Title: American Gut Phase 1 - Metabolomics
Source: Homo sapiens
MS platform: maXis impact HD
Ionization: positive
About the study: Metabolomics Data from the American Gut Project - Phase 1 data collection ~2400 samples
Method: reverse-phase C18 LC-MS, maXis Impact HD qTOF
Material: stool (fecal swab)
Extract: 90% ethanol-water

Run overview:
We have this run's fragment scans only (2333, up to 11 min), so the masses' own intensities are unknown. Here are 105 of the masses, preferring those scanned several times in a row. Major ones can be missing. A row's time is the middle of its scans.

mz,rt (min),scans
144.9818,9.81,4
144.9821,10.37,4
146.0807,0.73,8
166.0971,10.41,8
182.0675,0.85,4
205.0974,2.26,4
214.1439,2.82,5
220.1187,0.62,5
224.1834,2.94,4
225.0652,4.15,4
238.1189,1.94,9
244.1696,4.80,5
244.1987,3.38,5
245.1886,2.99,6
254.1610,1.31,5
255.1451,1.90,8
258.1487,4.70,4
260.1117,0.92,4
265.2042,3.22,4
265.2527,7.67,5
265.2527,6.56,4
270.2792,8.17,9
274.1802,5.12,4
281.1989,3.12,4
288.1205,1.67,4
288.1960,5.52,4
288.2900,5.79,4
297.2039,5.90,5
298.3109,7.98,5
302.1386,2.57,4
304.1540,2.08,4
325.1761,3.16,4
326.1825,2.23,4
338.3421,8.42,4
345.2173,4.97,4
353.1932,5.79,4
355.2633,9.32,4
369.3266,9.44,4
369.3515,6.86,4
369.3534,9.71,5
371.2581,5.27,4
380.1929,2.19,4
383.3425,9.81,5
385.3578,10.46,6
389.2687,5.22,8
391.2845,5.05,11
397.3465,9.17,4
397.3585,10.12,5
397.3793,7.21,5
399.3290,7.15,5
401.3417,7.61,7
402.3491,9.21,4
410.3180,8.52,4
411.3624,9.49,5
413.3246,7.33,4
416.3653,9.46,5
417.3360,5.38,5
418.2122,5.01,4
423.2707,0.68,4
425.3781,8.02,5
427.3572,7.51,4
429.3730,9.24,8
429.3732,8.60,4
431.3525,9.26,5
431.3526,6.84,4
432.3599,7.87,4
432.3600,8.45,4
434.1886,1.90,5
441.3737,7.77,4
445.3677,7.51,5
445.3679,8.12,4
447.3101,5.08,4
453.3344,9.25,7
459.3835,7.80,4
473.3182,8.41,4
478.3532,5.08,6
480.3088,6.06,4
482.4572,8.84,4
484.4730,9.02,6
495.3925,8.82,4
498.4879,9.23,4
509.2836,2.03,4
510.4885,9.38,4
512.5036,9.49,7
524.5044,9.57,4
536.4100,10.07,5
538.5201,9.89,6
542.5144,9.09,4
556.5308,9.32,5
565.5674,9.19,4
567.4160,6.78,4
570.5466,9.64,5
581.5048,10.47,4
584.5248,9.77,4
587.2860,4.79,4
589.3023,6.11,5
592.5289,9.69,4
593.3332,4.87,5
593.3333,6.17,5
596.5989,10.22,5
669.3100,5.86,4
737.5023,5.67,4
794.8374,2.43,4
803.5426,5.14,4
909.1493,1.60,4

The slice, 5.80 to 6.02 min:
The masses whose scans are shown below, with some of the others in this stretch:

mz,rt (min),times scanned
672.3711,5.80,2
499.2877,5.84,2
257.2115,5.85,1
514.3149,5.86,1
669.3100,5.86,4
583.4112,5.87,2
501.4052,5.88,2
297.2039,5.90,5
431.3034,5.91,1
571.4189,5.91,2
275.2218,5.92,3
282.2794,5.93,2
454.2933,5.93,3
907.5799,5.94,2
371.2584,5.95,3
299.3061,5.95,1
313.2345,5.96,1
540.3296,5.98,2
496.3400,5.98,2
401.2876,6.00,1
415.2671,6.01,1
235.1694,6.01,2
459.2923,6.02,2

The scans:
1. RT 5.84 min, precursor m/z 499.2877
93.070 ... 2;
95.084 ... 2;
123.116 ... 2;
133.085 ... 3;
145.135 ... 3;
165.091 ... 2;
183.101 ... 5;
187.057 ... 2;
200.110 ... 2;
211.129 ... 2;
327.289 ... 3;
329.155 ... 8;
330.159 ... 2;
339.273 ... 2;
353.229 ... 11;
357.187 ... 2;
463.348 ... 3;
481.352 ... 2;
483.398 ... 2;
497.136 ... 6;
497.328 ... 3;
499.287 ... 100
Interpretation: Tentative composition C24H44NaO9+.

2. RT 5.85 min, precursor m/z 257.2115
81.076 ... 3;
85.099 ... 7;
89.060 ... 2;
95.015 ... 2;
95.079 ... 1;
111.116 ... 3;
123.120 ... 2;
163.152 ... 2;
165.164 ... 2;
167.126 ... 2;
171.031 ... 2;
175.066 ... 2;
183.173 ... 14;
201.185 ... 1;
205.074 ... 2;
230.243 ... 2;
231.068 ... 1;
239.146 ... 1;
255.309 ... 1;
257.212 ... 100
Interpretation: Tentative composition C15H29O3+.

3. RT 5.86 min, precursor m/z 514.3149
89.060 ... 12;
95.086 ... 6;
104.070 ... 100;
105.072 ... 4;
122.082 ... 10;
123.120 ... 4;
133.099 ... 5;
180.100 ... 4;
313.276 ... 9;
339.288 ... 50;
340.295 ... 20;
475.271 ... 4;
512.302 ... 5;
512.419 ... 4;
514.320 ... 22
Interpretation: Small ions: 104.070 C4H10NO2+, 95.086 C7H11+.

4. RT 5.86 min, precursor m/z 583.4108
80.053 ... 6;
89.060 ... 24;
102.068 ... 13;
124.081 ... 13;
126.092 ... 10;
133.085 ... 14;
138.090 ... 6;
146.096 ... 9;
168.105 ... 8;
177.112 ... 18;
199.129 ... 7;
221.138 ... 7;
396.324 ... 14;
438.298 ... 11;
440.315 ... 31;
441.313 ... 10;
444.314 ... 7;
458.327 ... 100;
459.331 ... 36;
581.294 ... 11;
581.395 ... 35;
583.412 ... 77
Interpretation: Small ions: 146.096 C10H12N+, 89.060 C4H9O2+.

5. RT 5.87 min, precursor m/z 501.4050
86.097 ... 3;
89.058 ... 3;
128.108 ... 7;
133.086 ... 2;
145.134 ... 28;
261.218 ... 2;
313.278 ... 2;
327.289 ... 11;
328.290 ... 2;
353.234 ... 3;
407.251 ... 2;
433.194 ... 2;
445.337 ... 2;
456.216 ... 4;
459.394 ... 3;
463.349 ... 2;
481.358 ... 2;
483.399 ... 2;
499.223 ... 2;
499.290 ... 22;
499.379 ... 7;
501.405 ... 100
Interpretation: C31H53N2O3+; most likely C31H52N2O3 as [M+H]+. No structure assigned. Likely class: Steroids and steroid derivatives.
Chance of each structure: CC(=O)NCCCCCNC(=O)CCC(C)C1CCC2C3CCC4CC(=O)CCC4(C)C3CCC12C as [M+H]+ (in silico), p=8%; CC(=O)NCCCCCNC(=O)CCC(C)C1CCC2C3CCC4CC(O)CCC4(C)C3CC(O)C12C as [M+H-H2O]+ (in silico), p=4%; CC(=O)NCCCCCNC(=O)CCC(C)C1CCC2C3CC(O)C4CC(O)CCC4(C)C3CCC12C as [M+H-H2O]+ (in silico), p=3%; N-acetyl-cadaverine-CDCA, CC(=O)NCCCCCNC(=O)CCC(C)C1CCC2C3C(O)CC4CC(O)CCC4(C)C3CCC12C as [M+H-H2O]+ (in silico), p=3%; none of these, p=82%
Peak formulas, by exact mass: 501.405: C31H53N2O3+ (precursor); 459.394: C29H51N2O2+ (loss of C2H2O); 327.289: C20H39O3+ (loss of C11H14N2); 261.218: C13H29N2O3+; 145.134: C7H17N2O+; 128.108: C7H14NO+

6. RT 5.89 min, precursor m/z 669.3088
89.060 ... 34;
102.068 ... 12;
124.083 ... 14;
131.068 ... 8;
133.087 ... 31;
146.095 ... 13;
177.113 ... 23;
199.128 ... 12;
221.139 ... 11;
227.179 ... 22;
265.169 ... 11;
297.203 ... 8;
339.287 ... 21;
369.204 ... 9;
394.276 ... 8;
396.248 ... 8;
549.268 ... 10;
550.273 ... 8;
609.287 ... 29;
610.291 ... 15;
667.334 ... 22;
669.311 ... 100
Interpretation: Tentative composition C31H50NaO14+.
Peak formulas, by exact mass: 669.311: C31H50NaO14+ (precursor); 609.287: C29H46NaO12+ (loss of C2H4O2); 550.273: C27H43NaO10+•; 369.204: C21H30NaO4+; 339.287: C19H40NaO3+; 297.203: C15H30NaO4+; 227.179: C17H23+; 221.139: C10H21O5+; 89.060: C4H9O2+

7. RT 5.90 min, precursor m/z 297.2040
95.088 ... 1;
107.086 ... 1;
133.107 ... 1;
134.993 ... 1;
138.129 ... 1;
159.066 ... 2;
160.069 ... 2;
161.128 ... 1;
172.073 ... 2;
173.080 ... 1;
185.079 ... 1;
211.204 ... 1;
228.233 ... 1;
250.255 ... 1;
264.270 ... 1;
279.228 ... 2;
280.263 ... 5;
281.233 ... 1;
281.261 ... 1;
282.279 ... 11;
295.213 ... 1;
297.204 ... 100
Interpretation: Unknown.

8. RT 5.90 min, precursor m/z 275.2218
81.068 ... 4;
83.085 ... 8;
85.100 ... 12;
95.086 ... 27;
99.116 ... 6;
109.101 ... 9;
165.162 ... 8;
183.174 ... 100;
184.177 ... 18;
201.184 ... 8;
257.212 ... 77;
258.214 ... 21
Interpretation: [M+H]+ of MG 12:0, C15H30O4.
Peak formulas, by exact mass: 257.212: C15H29O3+ (loss of H2O); 183.174: C12H23O+ (loss of C3H8O3); 109.101: C8H13+; 99.116: C7H15+ (loss of C8H16O4); 95.086: C7H11+; 83.085: C6H11+ (loss of C9H20O4)

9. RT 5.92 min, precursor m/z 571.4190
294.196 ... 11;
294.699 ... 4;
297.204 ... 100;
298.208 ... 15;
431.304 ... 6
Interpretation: Appears at about the same time as scan 8, and the two masses fit one molecule, C15H30O4, as [M+H]+ there and [2M+Na]+ here. That would make the ion C30H60NaO8+.
Peak formulas, by exact mass: 297.204: C15H30NaO4+

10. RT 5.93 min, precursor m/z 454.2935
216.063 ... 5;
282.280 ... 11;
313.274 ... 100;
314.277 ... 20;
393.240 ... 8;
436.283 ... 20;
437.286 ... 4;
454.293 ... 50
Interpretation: Lipid: LPE 16:0 (C21H44NO7P, [M+H]+).
Peak formulas, by exact mass: 454.293: C21H45NO7P+ (precursor); 436.283: C21H43NO6P+ (loss of H2O); 393.240: C19H38O6P+ (loss of C2H7NO); 313.274: C19H37O3+ (loss of C2H8NO4P); 282.280: C18H36NO+ (loss of C3H9O6P); 216.063: C5H15NO6P+

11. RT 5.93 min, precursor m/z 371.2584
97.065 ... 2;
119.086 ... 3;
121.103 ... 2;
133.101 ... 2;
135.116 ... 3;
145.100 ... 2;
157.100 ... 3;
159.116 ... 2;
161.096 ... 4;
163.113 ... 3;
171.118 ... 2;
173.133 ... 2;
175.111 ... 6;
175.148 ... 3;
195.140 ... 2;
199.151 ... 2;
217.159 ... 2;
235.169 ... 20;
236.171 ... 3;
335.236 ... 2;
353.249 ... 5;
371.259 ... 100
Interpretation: Likely 3-oxochola-4,6-dien-24-oate, CC(CCC(=O)O)C1CCC2C3C=CC4=CC(=O)CCC4(C)C3CCC12C (C24H34O3, [M+H]+). Likely class: Steroids and steroid derivatives.
Chance of each structure for C24H34O3 [M+H]+: 3-oxochola-4,6-dien-24-oate, CC(CCC(=O)O)C1CCC2C3C=CC4=CC(=O)CCC4(C)C3CCC12C, p=85%; C=CCC1CC2=CC(=O)CCC2(C)C2CCC3(C)C(CC(=O)O)CCC3C12, p=3%; none of these, p=12%
Peak formulas, by exact mass: 371.259: C24H35O3+ (precursor); 335.236: C24H31O+ (loss of 2 H2O); 235.169: C15H23O2+ (loss of C9H12O); 217.159: C15H21O+ (loss of C9H14O2); 175.148: C13H19+ (loss of C11H16O3); 175.111: C12H15O+ (loss of C12H20O2); 171.118: C13H15+; 161.096: C11H13O+; 159.116: C12H15+; 145.100: C11H13+; 135.116: C10H15+; 119.086: C9H11+; 97.065: C6H9O+

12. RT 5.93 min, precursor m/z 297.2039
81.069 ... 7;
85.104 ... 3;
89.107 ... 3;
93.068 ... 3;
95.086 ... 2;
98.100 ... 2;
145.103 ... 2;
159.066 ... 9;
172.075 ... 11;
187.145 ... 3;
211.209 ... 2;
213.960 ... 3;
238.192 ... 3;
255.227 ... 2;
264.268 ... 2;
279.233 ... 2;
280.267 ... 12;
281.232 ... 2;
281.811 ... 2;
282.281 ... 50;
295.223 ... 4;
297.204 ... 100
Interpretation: Appears at about the same time as scan 8, and together they fit one molecule, C15H30O4, as [M+H]+ there and [M+Na]+ here. Going by this scan only: Small ions: 89.107 C4H13N2+, 81.069 C6H9+.

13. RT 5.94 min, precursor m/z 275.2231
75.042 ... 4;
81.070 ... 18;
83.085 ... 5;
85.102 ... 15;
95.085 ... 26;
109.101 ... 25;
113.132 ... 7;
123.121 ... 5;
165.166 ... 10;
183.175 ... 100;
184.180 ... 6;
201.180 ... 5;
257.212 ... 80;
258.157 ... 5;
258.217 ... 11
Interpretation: Neutral losses: H2O to 257.212. Small ions: 113.132 C8H17+, 85.102 C6H13+.

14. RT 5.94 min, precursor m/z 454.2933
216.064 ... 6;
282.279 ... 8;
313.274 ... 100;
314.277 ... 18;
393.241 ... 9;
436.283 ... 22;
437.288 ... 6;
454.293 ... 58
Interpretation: [M+H]+ of LPE 16:0, C21H44NO7P (rule-based lipid annotation). Branching and the place of the chain on the backbone are not determined.
Peak formulas, by exact mass: 454.293: C21H45NO7P+ (precursor); 436.283: C21H43NO6P+ (loss of H2O); 393.241: C19H38O6P+ (loss of C2H7NO); 313.274: C19H37O3+ (loss of C2H8NO4P); 282.279: C18H36NO+ (loss of C3H9O6P)

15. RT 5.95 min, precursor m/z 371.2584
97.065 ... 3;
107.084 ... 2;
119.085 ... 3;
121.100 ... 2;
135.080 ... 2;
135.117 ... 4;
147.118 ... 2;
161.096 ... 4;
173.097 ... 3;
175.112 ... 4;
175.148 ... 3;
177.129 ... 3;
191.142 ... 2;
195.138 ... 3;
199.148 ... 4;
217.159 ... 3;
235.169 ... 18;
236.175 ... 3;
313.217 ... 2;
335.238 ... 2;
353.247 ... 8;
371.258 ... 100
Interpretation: Likely 3-oxochola-4,6-dien-24-oate, CC(CCC(=O)O)C1CCC2C3C=CC4=CC(=O)CCC4(C)C3CCC12C (C24H34O3, [M+H]+).
Chance of each structure for C24H34O3 [M+H]+: 3-oxochola-4,6-dien-24-oate, CC(CCC(=O)O)C1CCC2C3C=CC4=CC(=O)CCC4(C)C3CCC12C, p=83%; C=CCC1CC2=CC(=O)CCC2(C)C2CCC3(C)C(CC(=O)O)CCC3C12, p=3%; none of these, p=14%
Peak formulas, by exact mass: 371.258: C24H35O3+ (precursor); 353.247: C24H33O2+ (loss of H2O); 235.169: C15H23O2+ (loss of C9H12O); 217.159: C15H21O+ (loss of C9H14O2); 199.148: C15H19+ (loss of C9H16O3); 195.138: C12H19O2+ (loss of C12H16O); 191.142: C13H19O+ (loss of C11H16O2); 175.148: C13H19+ (loss of C11H16O3); 175.112: C12H15O+ (loss of C12H20O2); 161.096: C11H13O+; 135.117: C10H15+; 135.080: C9H11O+; 119.085: C9H11+; 97.065: C6H9O+

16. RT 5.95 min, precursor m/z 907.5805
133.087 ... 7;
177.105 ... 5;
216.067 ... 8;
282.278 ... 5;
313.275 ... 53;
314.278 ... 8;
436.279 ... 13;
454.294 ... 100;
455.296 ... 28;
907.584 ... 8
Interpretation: Appears at about the same time as scan 10, and the two masses fit one molecule, C21H44NO7P, as [M+H]+ there and [2M+H]+ here. The ion is then C42H89N2O14P2+.
Peak formulas, by exact mass: 907.584: C42H89N2O14P2+ (precursor); 313.275: C22H35N+•; 282.278: C18H36NO+

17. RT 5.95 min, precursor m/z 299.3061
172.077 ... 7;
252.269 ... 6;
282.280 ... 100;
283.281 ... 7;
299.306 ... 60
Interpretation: Neutral losses: NH3 to 282.280. Tentative formulas, best first: C18H39N2O+ 0.89. Top candidate: [M+H]+ of C18H38N2O. Under C18H39N2O+: peaks explained: 282.280 C18H36NO+, 252.269 C17H34N+.

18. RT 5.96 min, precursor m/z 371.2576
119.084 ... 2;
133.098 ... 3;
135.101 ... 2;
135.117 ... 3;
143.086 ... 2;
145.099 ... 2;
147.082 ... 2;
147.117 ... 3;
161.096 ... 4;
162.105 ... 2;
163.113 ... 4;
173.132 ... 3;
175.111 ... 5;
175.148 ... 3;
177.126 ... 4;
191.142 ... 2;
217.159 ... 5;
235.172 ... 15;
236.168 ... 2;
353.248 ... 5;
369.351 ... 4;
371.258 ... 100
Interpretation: The ion is C24H35O3+. A better scan would help confirm this.

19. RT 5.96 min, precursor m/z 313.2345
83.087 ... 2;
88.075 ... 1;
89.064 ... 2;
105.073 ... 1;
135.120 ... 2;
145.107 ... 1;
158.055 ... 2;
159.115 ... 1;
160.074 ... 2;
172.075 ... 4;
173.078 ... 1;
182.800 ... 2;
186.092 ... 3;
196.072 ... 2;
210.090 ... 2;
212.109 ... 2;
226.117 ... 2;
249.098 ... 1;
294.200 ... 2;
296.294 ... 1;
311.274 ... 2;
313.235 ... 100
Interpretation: The ion is C16H34NaO4+. This ion alone may not settle the call.

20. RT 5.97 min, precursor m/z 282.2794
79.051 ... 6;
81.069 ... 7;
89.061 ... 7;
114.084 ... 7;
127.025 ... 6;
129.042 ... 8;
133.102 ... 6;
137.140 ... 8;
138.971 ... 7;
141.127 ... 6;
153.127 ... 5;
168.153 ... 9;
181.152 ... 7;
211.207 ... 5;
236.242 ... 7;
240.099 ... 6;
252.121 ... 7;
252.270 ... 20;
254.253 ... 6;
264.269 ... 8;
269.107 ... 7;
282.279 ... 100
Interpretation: Tentative composition C18H36NO+. May be an in-source fragment.

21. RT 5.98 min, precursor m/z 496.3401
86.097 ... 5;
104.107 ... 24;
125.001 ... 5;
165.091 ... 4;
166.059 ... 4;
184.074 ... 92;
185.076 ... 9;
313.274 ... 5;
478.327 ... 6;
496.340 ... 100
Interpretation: Fragments are those of a lysophosphatidylcholine. Mass fits LPC 16:0, C24H50NO7P, as [M+H]+. Branching and the place of the chain on the backbone are not determined.
Peak formulas, by exact mass: 496.340: C24H51NO7P+ (precursor); 313.274: C19H37O3+ (loss of C5H14NO4P); 184.074: C5H15NO4P+; 165.091: C10H13O2+; 104.107: C5H14NO+; 86.097: C5H12N+

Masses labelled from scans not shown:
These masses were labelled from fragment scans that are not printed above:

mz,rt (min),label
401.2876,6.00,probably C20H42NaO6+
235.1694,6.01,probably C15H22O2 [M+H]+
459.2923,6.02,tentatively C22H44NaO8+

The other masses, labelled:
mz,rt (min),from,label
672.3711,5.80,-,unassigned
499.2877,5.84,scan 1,tentatively C24H44NaO9+
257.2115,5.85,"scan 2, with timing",probably [M+H-H2O]+ of the molecule that gives 275.2218 (MG 12:0)
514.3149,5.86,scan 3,unassigned
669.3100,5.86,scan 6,tentatively C31H50NaO14+
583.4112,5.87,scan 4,unassigned
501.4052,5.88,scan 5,probably C31H52N2O3 [M+H]+
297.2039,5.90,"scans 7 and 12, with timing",probably [M+Na]+ of the molecule that gives 275.2218 (MG 12:0)
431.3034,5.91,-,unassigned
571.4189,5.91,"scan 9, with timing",probably [2M+Na]+ of the molecule that gives 275.2218 (MG 12:0)
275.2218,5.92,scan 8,"MG 12:0, C15H30O4 [M+H]+"
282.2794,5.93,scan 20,tentatively C18H36NO+
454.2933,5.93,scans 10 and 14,"LPE 16:0, C21H44NO7P [M+H]+"
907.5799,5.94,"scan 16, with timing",probably [2M+H]+ of the molecule that gives 454.2933 (LPE 16:0)
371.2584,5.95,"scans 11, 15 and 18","likely 3-oxochola-4,6-dien-24-oate, C24H34O3 [M+H]+"
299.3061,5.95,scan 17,unassigned
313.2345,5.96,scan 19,probably C16H34NaO4+
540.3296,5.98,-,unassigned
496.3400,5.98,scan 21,"LPC 16:0, C24H50NO7P [M+H]+"
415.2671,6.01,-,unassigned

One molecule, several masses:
- At 5.92 min, 4 masses probably come from one molecule, MG 12:0 (C15H30O4): 275.2218 [M+H]+, 297.2039 [M+Na]+, 257.2115 [M+H-H2O]+ and 571.4189 [2M+Na]+.
- At 5.93 min, 2 masses probably come from one molecule, LPE 16:0 (C21H44NO7P): 454.2933 [M+H]+ and 907.5799 [2M+H]+.